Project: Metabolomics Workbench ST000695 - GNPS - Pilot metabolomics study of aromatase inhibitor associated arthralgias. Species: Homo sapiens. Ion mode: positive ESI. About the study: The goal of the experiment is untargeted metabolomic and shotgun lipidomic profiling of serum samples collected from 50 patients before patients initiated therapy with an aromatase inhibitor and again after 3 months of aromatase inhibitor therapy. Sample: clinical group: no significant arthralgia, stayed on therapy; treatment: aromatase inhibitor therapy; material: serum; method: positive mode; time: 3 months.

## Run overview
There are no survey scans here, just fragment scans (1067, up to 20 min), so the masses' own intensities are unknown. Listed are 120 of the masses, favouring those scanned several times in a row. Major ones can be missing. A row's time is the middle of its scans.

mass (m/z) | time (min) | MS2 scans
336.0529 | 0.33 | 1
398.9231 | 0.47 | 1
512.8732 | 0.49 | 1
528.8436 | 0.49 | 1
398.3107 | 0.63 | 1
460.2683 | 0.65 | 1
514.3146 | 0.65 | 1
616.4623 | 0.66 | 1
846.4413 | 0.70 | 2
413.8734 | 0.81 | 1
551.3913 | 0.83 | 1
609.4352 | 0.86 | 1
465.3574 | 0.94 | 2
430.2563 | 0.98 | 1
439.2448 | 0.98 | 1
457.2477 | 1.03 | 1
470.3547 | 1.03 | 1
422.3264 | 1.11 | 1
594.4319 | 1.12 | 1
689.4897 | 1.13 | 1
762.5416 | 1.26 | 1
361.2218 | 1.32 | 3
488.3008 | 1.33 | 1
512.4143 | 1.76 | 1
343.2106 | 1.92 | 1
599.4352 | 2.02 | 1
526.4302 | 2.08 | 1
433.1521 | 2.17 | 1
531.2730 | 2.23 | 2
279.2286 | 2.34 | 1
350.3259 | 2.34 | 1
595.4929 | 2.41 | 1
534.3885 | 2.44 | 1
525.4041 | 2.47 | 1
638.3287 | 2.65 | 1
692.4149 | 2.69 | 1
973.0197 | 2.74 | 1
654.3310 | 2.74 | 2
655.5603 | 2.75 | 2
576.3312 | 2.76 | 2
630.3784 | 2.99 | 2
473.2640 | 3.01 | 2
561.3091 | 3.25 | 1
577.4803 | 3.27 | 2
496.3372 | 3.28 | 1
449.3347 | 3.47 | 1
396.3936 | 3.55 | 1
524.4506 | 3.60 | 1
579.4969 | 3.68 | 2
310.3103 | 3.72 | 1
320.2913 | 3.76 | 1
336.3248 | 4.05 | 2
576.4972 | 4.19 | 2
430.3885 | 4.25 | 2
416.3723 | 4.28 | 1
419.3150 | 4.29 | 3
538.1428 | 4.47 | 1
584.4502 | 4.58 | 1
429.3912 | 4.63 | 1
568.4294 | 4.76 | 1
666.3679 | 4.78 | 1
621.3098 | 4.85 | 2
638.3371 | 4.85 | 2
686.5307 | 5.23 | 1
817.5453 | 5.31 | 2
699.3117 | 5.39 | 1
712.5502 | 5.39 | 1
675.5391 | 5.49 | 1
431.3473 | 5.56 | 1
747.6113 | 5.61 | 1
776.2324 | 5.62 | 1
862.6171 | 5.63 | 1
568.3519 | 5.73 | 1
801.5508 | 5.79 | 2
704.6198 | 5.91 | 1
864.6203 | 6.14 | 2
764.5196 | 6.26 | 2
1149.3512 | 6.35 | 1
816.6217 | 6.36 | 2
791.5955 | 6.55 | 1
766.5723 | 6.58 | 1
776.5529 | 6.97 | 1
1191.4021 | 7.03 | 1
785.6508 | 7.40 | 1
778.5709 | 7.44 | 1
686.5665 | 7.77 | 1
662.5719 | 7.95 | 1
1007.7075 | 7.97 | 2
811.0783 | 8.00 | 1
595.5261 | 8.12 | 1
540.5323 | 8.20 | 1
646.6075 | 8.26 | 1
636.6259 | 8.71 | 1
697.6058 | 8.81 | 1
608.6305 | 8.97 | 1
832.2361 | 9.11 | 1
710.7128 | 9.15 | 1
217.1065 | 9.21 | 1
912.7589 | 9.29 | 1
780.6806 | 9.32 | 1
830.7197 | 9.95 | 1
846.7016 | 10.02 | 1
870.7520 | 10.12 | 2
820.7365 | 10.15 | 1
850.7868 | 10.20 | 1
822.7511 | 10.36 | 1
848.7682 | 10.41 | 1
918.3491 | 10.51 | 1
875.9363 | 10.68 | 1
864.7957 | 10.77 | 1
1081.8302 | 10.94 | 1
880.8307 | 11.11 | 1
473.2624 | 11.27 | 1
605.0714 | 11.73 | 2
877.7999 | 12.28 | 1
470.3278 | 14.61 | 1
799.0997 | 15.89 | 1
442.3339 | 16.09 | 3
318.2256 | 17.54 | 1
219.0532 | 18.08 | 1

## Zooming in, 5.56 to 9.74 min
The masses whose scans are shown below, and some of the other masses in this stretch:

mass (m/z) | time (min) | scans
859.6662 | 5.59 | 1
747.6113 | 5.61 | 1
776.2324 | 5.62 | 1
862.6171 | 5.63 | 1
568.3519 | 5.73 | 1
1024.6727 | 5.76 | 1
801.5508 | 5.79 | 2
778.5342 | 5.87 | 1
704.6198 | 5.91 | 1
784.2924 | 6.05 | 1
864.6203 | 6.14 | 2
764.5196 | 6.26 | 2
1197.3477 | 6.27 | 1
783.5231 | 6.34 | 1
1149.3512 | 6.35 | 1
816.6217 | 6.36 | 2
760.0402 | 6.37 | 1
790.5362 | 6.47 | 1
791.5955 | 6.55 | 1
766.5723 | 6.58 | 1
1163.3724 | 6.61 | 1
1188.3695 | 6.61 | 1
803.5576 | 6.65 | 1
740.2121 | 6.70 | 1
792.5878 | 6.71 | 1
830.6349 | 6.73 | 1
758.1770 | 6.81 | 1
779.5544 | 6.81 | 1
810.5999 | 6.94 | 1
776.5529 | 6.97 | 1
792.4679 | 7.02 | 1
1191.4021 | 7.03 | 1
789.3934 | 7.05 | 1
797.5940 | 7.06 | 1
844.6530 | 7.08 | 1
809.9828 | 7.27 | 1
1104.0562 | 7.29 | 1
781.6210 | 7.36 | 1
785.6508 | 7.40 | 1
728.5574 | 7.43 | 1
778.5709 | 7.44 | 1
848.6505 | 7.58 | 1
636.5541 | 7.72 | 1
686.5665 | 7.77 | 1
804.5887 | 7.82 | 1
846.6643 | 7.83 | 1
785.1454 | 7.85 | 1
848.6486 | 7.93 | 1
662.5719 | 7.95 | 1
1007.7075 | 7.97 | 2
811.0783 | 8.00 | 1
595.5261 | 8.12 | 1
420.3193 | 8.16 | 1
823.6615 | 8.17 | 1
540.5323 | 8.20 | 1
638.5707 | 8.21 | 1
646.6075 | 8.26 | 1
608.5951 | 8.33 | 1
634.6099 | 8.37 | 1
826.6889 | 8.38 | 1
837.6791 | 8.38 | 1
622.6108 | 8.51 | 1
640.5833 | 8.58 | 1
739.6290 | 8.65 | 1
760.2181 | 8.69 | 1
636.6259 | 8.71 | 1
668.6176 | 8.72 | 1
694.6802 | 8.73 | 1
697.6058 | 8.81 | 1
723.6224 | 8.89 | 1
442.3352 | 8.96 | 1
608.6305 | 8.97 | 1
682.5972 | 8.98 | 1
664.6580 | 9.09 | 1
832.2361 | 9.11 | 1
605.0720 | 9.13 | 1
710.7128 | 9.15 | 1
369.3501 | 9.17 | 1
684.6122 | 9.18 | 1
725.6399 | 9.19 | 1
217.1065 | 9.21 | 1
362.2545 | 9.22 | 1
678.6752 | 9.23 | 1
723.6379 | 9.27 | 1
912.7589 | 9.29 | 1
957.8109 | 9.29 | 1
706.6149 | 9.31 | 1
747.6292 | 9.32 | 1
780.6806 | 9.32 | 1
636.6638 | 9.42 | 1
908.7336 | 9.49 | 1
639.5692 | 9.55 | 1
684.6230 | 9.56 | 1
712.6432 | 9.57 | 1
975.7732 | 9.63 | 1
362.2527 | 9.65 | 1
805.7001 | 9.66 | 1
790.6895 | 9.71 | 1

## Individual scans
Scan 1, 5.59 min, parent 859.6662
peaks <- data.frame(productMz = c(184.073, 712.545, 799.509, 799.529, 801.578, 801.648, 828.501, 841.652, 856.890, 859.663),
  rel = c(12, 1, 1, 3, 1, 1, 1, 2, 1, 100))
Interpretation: Likely the lipid SM 46:7;O2 (C51H91N2O6P, [M+H]+). A better scan would help confirm this. Estimated probability 0.74.
Fragment ions:
  m/z 184.073 C5H15NO4P+
  m/z 712.545 C44H75NO4P+
  m/z 801.648 C50H90O5P+ (loss of CH2N2O)
  m/z 841.652 C51H90N2O5P+ (loss of H2O)
  m/z 859.663 precursor

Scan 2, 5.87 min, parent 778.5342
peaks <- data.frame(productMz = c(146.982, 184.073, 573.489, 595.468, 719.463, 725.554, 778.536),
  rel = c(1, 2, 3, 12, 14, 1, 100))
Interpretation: Best ion formula, uncertain: C42H78NNaO8P+. Estimated probability 0.51. Class: Glycerophospholipids.
Fragment ions:
  m/z 146.982 C2H5NaO4P+
  m/z 719.463 C39H69NaO8P+ (loss of C3H9N)
  m/z 778.536 precursor

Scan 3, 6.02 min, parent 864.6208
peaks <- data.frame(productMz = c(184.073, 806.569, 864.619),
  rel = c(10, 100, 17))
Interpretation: Best ion formula, uncertain: C46H88NO13+. What was isolated is the M+2 isotope of that ion.

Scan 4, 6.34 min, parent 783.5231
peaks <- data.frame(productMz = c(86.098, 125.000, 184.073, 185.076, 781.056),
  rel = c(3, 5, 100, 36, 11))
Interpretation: Likely the lipid PC 34:6;O (C42H72NO9P, [M+NH4]+). Estimated probability 0.74.
Fragment ions:
  m/z 125.000 C2H6O4P+
  m/z 184.073 C5H15NO4P+

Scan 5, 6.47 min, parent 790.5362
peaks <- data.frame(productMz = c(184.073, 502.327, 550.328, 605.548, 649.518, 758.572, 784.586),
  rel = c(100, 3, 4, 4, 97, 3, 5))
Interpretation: Best ion formula, uncertain: C45H77NO8P+. Estimated probability 0.89. Class: Glycerophospholipids.
Fragment ions:
  m/z 184.073 C5H15NO4P+
  m/z 550.328 C30H49NO6P+
  m/z 605.548 C39H73O4+
  m/z 649.518 C43H69O4+

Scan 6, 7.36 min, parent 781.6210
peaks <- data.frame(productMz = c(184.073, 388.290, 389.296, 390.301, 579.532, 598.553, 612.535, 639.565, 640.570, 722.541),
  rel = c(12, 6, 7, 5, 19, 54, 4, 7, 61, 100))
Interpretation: The ion is C43H87N2NaO6P+. Estimated probability 0.90. Class: Sphingolipids.
Fragment ions:
  m/z 390.301 C24H40NO3+
  m/z 640.570 C42H74NO3+

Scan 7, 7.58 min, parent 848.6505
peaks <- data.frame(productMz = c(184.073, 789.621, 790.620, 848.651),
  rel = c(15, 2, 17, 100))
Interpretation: Tentatively the lipid PC O-40:3 (C48H92NO7P, [M+Na]+). This ion alone may not settle the call. Estimated probability 0.58.

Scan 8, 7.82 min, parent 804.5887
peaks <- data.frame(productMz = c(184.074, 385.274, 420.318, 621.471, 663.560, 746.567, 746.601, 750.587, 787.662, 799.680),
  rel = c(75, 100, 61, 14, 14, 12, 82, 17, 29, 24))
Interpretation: The ion is C47H83NO7P+.

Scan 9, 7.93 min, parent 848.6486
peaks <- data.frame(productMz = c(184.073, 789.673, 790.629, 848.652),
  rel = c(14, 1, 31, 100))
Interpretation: Best ion formula, uncertain: C50H91NO7P+. A better scan would help confirm this.

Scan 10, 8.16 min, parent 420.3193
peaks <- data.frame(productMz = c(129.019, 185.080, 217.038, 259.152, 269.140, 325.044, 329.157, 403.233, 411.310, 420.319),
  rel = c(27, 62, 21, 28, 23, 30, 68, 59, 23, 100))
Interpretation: No confident formula. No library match.

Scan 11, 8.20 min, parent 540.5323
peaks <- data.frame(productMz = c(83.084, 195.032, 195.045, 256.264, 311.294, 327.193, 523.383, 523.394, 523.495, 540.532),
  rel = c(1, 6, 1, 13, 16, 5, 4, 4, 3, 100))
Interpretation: Best ion formula, uncertain: C34H70NO3+. Estimated probability 0.74.
Fragment ions:
  m/z 83.084 C6H11+
  m/z 256.264 C16H34NO+
  m/z 311.294 C20H39O2+
  m/z 540.532 precursor

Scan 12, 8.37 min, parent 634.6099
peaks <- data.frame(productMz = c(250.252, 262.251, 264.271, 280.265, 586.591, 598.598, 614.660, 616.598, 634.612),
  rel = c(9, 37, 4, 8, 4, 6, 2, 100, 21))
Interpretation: Likely formula C41H79NO3 ([M+H]+, ion C41H80NO3+). Estimated probability 0.90. Class: Sphingolipids. A better scan would help confirm this.
Fragment ions:
  m/z 250.252 C17H32N+
  m/z 616.598 C41H78NO2+ (loss of H2O)
  m/z 634.612 precursor

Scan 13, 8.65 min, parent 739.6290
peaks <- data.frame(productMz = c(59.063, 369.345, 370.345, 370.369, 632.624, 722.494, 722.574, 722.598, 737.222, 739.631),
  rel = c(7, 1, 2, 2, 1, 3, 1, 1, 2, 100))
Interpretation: Best ion formula, uncertain: C47H83N2O4+. This ion alone may not settle the call.

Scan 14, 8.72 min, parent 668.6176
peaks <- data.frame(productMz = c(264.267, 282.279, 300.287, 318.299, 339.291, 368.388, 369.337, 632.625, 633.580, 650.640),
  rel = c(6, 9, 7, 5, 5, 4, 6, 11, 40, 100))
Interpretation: The ion is C41H82NO5+.

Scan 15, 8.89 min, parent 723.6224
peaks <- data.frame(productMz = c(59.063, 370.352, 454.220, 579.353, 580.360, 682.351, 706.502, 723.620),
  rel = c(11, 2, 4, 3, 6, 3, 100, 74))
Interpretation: Best ion formula, uncertain: C43H83N2O6+. This ion alone may not settle the call.

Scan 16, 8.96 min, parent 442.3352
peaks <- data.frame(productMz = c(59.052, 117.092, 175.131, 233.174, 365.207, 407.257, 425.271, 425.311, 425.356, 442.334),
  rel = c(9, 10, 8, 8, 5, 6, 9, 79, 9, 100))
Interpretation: Losses from the precursor: NH3 to 425.311. No confident formula. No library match.

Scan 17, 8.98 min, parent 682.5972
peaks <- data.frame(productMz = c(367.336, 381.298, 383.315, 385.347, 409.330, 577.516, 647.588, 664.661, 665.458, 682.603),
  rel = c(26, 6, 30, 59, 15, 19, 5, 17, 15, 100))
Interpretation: Lipid: TG 38:1 (C41H76O6, [M+NH4]+).
Fragment ions:
  m/z 367.336 C27H43+
  m/z 381.298 C23H41O4+
  m/z 383.315 C23H43O4+
  m/z 409.330 C25H45O4+
  m/z 577.516 C37H69O4+
  m/z 682.603 precursor

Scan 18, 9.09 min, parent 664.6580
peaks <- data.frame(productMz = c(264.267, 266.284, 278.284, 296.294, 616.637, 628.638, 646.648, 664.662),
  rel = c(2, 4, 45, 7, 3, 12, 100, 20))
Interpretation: Likely formula C43H85NO3 ([M+H]+, ion C43H86NO3+). Estimated probability 0.99. Class: Sphingolipids.
Fragment ions:
  m/z 266.284 C18H36N+
  m/z 278.284 C19H36N+
  m/z 296.294 C19H38NO+
  m/z 628.638 C43H82NO+ (loss of 2 H2O)
  m/z 646.648 C43H84NO2+ (loss of H2O)
  m/z 664.662 precursor

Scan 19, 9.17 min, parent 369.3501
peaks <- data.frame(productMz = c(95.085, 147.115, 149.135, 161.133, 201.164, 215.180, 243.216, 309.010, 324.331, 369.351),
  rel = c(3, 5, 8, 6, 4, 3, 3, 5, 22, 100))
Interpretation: Best ion formula, uncertain: C27H45+.

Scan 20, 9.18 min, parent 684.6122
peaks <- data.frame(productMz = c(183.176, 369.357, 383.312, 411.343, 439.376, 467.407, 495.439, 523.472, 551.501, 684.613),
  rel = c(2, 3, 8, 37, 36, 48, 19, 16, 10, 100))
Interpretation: triacylglycerol; TG 38:0; C41H78O6; [M+NH4]+.
Fragment ions:
  m/z 439.376 C27H51O4+
  m/z 467.407 C29H55O4+
  m/z 495.439 C31H59O4+
  m/z 523.472 C33H63O4+
  m/z 551.501 C35H67O4+
  m/z 684.613 precursor

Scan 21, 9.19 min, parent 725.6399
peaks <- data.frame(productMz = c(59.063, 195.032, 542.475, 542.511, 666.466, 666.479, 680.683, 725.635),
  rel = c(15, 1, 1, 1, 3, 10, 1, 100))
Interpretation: Best ion formula, uncertain: C43H85N2O6+. This ion alone may not settle the call.

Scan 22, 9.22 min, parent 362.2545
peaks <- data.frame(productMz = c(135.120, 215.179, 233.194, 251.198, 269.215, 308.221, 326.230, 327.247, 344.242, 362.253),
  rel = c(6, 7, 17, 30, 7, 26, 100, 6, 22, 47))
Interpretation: Best ion formula, uncertain: C18H36NO6+. A better scan would help confirm this.

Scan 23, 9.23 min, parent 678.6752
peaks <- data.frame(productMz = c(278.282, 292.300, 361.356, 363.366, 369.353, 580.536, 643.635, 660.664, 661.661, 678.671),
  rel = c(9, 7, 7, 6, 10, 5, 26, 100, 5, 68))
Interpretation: Tentatively the lipid Cer 44:1;O2 (C44H87NO3, [M+H]+). A better scan would help confirm this. Estimated probability 0.61.
Fragment ions:
  m/z 292.300 C20H38N+
  m/z 369.353 C27H45+
  m/z 643.635 C44H83O2+ (loss of H2O + NH3)
  m/z 660.664 C44H86NO2+ (loss of H2O)
  m/z 678.671 precursor

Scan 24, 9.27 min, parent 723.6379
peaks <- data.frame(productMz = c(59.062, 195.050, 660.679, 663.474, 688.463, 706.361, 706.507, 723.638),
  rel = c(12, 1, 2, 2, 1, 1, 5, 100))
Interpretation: Best ion formula, uncertain: C47H83N2O3+. This ion alone may not settle the call.

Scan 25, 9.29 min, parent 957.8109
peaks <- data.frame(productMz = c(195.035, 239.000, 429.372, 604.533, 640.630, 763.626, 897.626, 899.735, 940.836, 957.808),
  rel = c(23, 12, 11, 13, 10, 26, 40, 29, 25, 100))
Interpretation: Best ion formula, uncertain: C60H109O8+.

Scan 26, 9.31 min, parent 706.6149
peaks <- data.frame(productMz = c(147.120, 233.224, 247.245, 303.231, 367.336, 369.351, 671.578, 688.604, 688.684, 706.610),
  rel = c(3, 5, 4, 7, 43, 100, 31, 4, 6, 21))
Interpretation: Likely the lipid CE 20:4;O (C47H76O3, [M+NH4]+). Estimated probability 0.72.
Fragment ions:
  m/z 303.231 C20H31O2+
  m/z 367.336 C27H43+
  m/z 369.351 C27H45+
  m/z 671.578 C47H75O2+ (loss of H2O + NH3)
  m/z 706.610 precursor

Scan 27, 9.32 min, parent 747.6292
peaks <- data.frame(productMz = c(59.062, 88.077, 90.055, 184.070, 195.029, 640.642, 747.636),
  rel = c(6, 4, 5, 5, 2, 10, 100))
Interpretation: By mass alone: 90.055 C3H8NO2+, 88.077 C4H10NO+. No confident formula. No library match.

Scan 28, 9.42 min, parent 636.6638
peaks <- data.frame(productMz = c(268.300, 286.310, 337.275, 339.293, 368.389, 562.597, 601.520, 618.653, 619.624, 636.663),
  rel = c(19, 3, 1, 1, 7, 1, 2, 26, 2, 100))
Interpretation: Tentatively N-[(2S,3R)-3-hydroxyoctadecan-2-yl]tetracosanamide, CCCCCCCCCCCCCCCCCCCCCCCC(=O)NC(C)C(O)CCCCCCCCCCCCCCC or a related isomer (C42H85NO2, [M+H]+). Estimated probability 0.53.
Fragment ions:
  m/z 268.300 C18H38N+
  m/z 286.310 C18H40NO+
  m/z 368.389 C24H50NO+
  m/z 618.653 C42H84NO+ (loss of H2O)
  m/z 636.663 precursor

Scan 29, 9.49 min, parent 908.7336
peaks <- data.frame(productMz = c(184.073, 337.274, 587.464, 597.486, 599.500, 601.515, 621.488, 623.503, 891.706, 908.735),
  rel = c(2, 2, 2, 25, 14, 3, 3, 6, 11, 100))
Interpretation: Likely formula C57H94O7 ([M+NH4]+, ion C57H98NO7+). Estimated probability 0.96. Class: Glycerolipids.
Fragment ions:
  m/z 337.274 C21H37O3+
  m/z 587.464 C37H63O5+
  m/z 597.486 C39H65O4+
  m/z 599.500 C39H67O4+
  m/z 621.488 C41H65O4+
  m/z 623.503 C41H67O4+
  m/z 891.706 C57H95O7+ (loss of NH3)
  m/z 908.735 precursor

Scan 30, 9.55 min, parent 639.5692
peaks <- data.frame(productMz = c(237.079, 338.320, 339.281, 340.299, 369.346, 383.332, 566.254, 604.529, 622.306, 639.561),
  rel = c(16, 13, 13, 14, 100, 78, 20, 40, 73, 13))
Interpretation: Best ion formula, uncertain: C43H75O3+. This ion alone may not settle the call.

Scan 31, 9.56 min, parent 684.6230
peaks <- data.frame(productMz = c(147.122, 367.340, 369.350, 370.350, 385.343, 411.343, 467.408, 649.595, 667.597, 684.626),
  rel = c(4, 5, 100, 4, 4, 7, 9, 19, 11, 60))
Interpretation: Losses from the precursor: NH3 to 667.597. Formula candidates: C40H82N3O5+ 0.48. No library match.

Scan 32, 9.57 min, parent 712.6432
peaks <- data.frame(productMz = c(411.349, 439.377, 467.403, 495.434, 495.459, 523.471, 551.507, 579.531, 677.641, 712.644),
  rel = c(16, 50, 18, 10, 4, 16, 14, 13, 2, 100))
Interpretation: Level 3: TG 40:0 | C43H82O6 | [M+NH4]+.
Fragment ions:
  m/z 411.349 C25H47O4+
  m/z 439.377 C27H51O4+
  m/z 523.471 C33H63O4+
  m/z 579.531 C37H71O4+
  m/z 712.644 precursor

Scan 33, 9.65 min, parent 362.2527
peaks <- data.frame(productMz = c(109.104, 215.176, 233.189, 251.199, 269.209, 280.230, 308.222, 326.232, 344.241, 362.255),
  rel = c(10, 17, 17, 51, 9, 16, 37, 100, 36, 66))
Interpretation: Likely formula C18H35NO6 ([M+H]+, ion C18H36NO6+). A better scan would help confirm this. Estimated probability 0.83.
Fragment ions:
  m/z 233.189 C16H25O+
  m/z 308.222 C18H30NO3+ (loss of 3 H2O)
  m/z 326.232 C18H32NO4+ (loss of 2 H2O)
  m/z 344.241 C18H34NO5+ (loss of H2O)
  m/z 362.255 precursor
Structure candidates for C18H35NO6 [M+H]+, most likely first:
  O=C(O)CNC(=O)CCCCCCCC(O)C(O)CCCCCCO (in silico): 0.14
  none of these: 0.86

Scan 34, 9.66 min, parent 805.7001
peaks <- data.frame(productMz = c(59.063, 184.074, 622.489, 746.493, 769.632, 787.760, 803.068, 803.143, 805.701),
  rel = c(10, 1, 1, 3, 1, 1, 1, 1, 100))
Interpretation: Best ion formula, uncertain: C49H93N2O6+. This ion alone may not settle the call.

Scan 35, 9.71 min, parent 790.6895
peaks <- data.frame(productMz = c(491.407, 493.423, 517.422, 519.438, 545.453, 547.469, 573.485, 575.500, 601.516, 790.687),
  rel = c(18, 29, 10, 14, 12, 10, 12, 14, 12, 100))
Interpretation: Lipid: TG 46:3 (C49H88O6, [M+NH4]+). Sum composition; the individual chains are not resolved.
Fragment ions:
  m/z 491.407 C31H55O4+
  m/z 493.423 C31H57O4+
  m/z 517.422 C33H57O4+
  m/z 519.438 C33H59O4+
  m/z 545.453 C35H61O4+
  m/z 547.469 C35H63O4+
  m/z 573.485 C37H65O4+
  m/z 575.500 C37H67O4+
  m/z 601.516 C39H69O4+
  m/z 790.687 precursor

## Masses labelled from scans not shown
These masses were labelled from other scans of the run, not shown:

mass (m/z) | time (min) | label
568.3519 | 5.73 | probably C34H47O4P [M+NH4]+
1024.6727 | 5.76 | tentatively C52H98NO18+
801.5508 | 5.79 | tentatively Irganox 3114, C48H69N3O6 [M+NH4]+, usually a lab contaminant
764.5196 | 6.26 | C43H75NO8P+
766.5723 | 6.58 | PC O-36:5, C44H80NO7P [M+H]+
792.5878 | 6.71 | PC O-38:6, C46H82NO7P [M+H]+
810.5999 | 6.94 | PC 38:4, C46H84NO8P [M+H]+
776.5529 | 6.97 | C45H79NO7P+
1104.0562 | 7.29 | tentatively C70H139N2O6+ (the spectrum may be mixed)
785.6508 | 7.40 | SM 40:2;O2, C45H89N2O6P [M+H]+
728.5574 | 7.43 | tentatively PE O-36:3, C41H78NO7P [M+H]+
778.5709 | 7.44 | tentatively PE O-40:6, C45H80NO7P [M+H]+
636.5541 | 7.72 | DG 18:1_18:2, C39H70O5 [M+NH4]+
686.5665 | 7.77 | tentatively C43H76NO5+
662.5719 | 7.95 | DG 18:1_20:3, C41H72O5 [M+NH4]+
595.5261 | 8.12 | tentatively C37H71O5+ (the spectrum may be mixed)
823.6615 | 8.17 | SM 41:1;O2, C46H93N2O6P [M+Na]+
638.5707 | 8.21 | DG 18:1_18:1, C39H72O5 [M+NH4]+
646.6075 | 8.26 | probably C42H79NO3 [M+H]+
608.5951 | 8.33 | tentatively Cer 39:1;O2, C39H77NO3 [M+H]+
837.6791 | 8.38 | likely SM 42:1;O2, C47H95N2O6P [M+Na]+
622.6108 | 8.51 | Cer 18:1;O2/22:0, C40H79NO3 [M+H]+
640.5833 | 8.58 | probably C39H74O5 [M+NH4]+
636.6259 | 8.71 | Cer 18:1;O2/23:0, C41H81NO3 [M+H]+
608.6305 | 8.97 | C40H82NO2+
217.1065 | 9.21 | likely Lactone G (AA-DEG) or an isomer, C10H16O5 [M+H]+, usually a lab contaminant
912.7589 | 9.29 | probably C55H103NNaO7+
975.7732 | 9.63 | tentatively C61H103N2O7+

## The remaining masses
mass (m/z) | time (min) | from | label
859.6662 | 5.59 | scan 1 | likely SM 46:7;O2, C51H91N2O6P [M+H]+
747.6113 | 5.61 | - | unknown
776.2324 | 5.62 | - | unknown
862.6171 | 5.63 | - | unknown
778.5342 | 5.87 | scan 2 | tentatively C42H78NNaO8P+
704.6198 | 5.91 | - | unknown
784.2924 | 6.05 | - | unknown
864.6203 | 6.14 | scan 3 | perhaps an isotope peak of C46H88NO13+
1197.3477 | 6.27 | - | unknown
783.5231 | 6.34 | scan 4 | likely PC 34:6;O, C42H72NO9P [M+NH4]+
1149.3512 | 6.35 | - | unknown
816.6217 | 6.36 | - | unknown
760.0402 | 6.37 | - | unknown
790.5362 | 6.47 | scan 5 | tentatively C45H77NO8P+
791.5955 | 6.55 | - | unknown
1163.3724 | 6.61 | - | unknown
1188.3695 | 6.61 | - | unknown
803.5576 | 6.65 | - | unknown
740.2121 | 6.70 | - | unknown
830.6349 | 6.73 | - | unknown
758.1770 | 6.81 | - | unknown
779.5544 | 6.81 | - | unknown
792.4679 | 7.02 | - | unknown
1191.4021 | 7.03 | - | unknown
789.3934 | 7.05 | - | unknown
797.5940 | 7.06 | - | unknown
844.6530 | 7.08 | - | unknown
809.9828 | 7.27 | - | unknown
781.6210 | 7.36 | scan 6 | C43H87N2NaO6P+
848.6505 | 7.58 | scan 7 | tentatively PC O-40:3, C48H92NO7P [M+Na]+
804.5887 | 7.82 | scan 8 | probably C47H83NO7P+
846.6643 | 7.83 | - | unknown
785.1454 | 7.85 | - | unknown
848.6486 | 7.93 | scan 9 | tentatively C50H91NO7P+
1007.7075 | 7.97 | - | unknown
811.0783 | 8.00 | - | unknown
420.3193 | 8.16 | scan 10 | unknown
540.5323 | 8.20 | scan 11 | tentatively C34H70NO3+
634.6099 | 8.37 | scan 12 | probably C41H79NO3 [M+H]+
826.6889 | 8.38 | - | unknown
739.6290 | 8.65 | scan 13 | tentatively C47H83N2O4+
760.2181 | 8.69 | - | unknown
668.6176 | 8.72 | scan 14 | probably C41H82NO5+
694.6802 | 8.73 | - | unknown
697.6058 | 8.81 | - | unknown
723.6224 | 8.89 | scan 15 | tentatively C43H83N2O6+
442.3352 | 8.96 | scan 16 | unknown
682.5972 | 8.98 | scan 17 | TG 38:1, C41H76O6 [M+NH4]+
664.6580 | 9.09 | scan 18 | probably C43H85NO3 [M+H]+
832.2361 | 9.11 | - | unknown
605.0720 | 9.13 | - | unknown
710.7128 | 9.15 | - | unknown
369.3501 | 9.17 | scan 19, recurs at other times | tentatively C27H45+ (perhaps background, or a peak's tail)
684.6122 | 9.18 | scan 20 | TG 38:0, C41H78O6 [M+NH4]+
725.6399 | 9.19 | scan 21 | tentatively C43H85N2O6+
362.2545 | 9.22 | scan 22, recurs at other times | tentatively C18H36NO6+ (perhaps background, or a peak's tail)
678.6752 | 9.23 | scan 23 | tentatively Cer 44:1;O2, C44H87NO3 [M+H]+
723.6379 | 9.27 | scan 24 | tentatively C47H83N2O3+
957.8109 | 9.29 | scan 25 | tentatively C60H109O8+
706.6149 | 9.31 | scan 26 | likely CE 20:4;O, C47H76O3 [M+NH4]+
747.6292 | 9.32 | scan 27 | unknown
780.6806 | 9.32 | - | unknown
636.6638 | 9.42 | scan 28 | tentatively N-[(2S,3R)-3-hydroxyoctadecan-2-yl]tetracosanamide or an isomer, C42H85NO2 [M+H]+
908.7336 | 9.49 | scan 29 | probably C57H94O7 [M+NH4]+
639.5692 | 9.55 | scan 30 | tentatively C43H75O3+
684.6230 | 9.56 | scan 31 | unknown
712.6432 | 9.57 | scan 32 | TG 40:0, C43H82O6 [M+NH4]+
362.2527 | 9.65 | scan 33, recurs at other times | probably C18H35NO6 [M+H]+ (perhaps background, or a peak's tail)
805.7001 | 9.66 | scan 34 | tentatively C49H93N2O6+
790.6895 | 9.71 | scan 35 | TG 46:3, C49H88O6 [M+NH4]+